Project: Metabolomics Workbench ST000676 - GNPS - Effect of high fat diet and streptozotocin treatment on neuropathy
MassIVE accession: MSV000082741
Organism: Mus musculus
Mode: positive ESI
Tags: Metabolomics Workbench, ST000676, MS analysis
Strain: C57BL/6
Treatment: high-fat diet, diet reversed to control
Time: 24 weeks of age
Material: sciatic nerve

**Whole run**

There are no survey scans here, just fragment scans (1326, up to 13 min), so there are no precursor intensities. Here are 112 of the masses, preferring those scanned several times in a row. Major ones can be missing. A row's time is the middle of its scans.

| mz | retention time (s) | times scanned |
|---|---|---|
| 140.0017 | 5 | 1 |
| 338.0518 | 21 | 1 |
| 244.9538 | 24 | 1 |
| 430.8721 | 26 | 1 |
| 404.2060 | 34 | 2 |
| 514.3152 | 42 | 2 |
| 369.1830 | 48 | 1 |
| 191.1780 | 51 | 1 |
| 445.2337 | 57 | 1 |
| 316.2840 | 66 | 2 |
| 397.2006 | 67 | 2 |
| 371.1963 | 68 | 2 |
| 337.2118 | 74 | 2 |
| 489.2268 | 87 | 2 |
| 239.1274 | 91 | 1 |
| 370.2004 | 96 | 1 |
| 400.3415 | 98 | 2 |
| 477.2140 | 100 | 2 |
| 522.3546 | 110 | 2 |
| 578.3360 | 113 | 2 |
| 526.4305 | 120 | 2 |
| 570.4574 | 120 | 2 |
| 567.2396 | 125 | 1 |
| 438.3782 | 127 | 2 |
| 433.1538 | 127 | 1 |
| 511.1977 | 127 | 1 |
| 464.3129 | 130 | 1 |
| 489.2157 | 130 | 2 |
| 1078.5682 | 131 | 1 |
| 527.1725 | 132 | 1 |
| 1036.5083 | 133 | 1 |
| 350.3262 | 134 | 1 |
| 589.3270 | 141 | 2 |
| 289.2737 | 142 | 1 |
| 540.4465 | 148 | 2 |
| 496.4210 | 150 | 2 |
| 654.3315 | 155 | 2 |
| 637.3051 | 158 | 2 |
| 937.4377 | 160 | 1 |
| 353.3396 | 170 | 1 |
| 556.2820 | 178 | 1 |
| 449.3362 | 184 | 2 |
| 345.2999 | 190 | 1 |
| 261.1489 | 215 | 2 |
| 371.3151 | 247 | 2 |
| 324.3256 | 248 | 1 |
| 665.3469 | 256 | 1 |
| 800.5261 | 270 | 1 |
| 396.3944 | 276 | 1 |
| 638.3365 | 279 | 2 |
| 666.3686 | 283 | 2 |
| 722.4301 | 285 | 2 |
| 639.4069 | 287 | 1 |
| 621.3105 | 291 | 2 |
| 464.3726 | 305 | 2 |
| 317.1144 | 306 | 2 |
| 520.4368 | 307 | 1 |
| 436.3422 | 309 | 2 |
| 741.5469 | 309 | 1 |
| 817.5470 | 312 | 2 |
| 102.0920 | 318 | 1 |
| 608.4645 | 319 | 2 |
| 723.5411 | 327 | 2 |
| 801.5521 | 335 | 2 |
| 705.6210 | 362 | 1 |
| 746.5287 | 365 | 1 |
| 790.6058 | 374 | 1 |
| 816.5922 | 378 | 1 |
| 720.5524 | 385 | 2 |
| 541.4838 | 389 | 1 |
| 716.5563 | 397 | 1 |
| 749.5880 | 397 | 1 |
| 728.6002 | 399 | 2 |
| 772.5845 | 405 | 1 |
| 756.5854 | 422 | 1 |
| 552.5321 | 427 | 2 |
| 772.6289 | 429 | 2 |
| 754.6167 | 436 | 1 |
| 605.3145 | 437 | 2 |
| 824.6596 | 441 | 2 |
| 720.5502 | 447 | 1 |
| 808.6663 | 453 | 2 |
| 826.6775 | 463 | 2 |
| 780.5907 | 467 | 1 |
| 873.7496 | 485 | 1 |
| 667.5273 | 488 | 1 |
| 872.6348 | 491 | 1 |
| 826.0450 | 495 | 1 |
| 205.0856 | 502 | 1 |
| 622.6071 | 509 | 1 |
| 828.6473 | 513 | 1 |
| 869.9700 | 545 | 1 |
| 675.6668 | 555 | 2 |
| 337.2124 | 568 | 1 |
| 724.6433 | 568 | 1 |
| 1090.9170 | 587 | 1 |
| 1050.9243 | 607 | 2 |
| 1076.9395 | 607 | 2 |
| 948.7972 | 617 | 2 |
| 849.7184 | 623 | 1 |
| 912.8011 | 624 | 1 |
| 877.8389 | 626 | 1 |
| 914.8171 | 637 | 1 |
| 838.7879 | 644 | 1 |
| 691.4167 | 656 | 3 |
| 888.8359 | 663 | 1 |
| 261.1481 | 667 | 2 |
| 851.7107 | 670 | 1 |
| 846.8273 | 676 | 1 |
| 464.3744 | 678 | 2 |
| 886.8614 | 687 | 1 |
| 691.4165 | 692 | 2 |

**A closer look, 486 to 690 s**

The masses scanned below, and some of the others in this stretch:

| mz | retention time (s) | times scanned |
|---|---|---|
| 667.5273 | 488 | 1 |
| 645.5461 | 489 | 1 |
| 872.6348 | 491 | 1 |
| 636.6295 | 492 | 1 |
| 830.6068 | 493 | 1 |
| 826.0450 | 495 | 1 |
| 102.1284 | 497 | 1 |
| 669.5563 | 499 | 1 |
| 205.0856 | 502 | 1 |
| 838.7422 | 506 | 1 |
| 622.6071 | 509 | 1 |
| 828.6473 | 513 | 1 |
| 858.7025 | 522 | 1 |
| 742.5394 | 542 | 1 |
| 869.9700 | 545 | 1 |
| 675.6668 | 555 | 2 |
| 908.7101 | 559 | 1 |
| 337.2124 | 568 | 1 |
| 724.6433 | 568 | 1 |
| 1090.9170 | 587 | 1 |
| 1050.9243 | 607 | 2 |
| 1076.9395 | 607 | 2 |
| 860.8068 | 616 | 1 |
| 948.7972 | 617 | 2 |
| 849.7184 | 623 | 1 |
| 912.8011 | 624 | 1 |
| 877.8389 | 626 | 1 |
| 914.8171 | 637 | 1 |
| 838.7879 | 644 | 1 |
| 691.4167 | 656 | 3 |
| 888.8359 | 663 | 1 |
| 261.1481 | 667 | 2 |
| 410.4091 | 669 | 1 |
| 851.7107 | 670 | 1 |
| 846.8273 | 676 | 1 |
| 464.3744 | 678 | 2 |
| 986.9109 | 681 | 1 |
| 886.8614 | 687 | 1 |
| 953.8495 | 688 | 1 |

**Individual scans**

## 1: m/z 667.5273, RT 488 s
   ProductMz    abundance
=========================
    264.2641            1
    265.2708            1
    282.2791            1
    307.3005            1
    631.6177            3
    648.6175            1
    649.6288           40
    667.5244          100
Ion formula C41H72NaO5+; adduct and structure open. This ion alone may not settle the call.

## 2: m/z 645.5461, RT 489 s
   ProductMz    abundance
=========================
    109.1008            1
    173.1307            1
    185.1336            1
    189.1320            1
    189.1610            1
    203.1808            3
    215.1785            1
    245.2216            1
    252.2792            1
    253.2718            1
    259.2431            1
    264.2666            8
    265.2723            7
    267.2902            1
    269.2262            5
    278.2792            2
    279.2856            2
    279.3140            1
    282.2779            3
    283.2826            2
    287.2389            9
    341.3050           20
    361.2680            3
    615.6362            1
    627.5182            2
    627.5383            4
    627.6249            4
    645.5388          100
Best ion formula, uncertain: C41H73O5+. This ion alone may not settle the call.

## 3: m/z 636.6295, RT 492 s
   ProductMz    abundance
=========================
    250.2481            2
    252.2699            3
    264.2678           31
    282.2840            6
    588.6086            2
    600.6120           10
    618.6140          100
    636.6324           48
Tentatively the lipid Cer 41:1;O2 (C41H81NO3, [M+H]+).
Annotated peaks:
- 636.6324 C41H82NO3+ (precursor)
- 618.6140 C41H80NO2+ (H2O lost)
- 264.2678 C18H34N+

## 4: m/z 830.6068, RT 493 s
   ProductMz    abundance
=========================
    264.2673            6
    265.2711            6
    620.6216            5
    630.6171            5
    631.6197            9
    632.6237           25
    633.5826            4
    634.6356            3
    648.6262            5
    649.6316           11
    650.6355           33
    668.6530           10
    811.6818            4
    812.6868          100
Ion formula C47H86NNaO7P+; adduct and structure open. This ion alone may not settle the call.

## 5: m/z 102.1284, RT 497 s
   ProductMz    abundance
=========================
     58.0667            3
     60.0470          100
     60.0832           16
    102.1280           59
Best ion formula, uncertain: C6H16N+. Some main peaks are unassigned, so the spectrum may be mixed.

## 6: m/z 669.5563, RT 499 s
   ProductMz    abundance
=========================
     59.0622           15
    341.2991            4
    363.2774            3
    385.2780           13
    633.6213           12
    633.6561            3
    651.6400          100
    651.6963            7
Ion formula C42H78KO3+; adduct and structure open. This ion alone may not settle the call.

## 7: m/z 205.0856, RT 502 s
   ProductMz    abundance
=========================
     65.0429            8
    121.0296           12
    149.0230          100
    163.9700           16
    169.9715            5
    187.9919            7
[M+H-H2O]+ of C12H14O4; probably Monobutyl phthalate, CCCCOC(=O)c1ccccc1C(=O)O or a near isomer.
Candidates for C12H14O4 [M+H-H2O]+, with the chance of each:
- Monobutyl phthalate, CCCCOC(=O)c1ccccc1C(=O)O: 39%
- none of these: 61%
Annotated peaks:
- 149.0230 C8H5O3+ (C4H8 lost)

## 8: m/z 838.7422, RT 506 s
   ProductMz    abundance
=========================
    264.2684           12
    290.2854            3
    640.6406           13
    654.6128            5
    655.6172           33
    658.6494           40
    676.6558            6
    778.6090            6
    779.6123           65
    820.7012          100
Best ion formula, uncertain: C51H100NO7+. A better scan would help confirm this.

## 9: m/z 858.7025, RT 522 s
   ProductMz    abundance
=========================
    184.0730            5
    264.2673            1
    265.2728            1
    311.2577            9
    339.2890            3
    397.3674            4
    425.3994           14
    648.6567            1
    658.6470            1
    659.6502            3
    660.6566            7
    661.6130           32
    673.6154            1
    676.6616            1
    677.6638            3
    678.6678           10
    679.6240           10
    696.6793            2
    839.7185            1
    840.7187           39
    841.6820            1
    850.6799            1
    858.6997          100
The ion is best explained as C49H96NO10+.
Annotated peaks:
- 858.6997 C49H96NO10+ (precursor)
- 678.6678 C48H86O+•
- 661.6130 C43H81O4+
- 660.6566 C48H84+•
- 659.6502 C48H83+
- 425.3994 C27H53O3+
- 397.3674 C25H49O3+
- 339.2890 C21H39O3+
- 311.2577 C19H35O3+

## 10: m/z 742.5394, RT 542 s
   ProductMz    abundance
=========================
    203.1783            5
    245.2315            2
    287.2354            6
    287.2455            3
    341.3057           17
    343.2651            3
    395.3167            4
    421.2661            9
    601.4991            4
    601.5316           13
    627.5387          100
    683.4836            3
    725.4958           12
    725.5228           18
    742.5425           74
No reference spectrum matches. Tentative formulas, best first: C41H77NO8P+, score 0.33.

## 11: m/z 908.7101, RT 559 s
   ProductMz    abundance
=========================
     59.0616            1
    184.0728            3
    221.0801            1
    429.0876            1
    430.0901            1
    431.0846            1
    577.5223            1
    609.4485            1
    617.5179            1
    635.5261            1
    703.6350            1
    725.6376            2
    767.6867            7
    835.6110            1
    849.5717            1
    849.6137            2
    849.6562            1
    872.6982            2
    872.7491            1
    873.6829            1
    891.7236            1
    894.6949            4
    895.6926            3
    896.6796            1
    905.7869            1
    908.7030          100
Best ion formula, uncertain: C53H99NO8P+.
Annotated peaks:
- 908.7030 C53H99NO8P+ (precursor)
- 894.6949 C52H97NO8P+ (CH2 lost)
- 849.6562 C50H92NO7P+•
- 767.6867 C51H91O4+
- 703.6350 C42H88O5P+
- 609.4485 C32H66O8P+
- 221.0801 C12H13O4+
- 184.0728 C5H15NO4P+

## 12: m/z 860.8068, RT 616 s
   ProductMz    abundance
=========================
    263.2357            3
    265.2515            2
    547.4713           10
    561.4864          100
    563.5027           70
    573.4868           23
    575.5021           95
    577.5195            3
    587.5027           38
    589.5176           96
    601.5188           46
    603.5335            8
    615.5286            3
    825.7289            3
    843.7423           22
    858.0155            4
Best ion formula, uncertain: C55H106NO5+.
Annotated peaks:
- 603.5335 C39H71O4+
- 589.5176 C38H69O4+
- 575.5021 C37H67O4+
- 563.5027 C36H67O4+
- 561.4864 C36H65O4+
- 547.4713 C35H63O4+

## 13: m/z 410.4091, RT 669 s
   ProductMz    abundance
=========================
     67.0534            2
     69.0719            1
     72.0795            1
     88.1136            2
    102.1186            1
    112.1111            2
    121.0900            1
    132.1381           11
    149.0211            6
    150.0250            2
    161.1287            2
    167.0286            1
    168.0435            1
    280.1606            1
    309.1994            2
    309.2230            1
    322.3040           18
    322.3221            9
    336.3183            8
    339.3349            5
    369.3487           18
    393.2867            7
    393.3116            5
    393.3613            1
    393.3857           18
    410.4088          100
Likely formula C25H51N3O ([M+H]+, ion C25H52N3O+).

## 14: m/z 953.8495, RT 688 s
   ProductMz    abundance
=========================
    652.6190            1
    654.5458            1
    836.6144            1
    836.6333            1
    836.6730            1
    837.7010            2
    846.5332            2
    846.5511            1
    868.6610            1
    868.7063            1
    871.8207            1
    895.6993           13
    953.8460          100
Best ion formula, uncertain: C60H114NaO6+. This ion alone may not settle the call.

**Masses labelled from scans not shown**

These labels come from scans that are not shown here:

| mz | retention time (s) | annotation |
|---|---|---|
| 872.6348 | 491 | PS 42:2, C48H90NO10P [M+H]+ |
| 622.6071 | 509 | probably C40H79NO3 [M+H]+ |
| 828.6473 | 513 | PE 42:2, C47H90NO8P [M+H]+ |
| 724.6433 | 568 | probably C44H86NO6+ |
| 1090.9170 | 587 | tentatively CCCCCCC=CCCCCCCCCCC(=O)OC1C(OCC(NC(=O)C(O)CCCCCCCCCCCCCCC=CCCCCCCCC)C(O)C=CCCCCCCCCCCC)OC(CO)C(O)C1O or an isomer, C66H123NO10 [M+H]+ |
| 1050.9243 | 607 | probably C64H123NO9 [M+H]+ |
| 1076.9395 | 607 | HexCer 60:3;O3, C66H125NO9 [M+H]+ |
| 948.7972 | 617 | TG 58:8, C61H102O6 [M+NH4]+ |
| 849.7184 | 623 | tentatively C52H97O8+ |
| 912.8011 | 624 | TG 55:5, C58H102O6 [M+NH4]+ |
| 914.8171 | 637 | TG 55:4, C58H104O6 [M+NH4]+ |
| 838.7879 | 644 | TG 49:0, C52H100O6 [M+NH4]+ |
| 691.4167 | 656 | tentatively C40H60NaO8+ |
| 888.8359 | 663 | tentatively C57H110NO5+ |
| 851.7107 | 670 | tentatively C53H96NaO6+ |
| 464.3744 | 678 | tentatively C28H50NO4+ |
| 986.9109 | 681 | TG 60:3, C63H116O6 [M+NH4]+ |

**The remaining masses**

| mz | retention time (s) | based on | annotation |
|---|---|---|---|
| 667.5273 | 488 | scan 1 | probably C41H72NaO5+ |
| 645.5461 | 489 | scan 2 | tentatively C41H73O5+ |
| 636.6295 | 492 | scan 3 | tentatively Cer 41:1;O2, C41H81NO3 [M+H]+ |
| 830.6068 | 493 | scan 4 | probably C47H86NNaO7P+ |
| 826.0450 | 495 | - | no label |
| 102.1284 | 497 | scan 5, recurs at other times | tentatively C6H16N+ (the spectrum may be mixed) (perhaps background, or a peak's tail) |
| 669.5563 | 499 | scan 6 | probably C42H78KO3+ |
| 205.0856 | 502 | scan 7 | likely Monobutyl phthalate or an isomer, C12H14O4 [M+H-H2O]+, usually a lab contaminant |
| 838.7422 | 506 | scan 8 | tentatively C51H100NO7+ |
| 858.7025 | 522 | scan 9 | C49H96NO10+ |
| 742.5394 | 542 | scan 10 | no label |
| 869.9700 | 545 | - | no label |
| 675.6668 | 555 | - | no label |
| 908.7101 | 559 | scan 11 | tentatively C53H99NO8P+ |
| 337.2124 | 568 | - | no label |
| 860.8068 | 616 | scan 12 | tentatively C55H106NO5+ |
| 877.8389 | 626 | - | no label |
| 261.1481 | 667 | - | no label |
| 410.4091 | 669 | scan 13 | probably C25H51N3O [M+H]+ |
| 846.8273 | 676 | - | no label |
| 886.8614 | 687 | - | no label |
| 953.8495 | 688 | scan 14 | tentatively C60H114NaO6+ |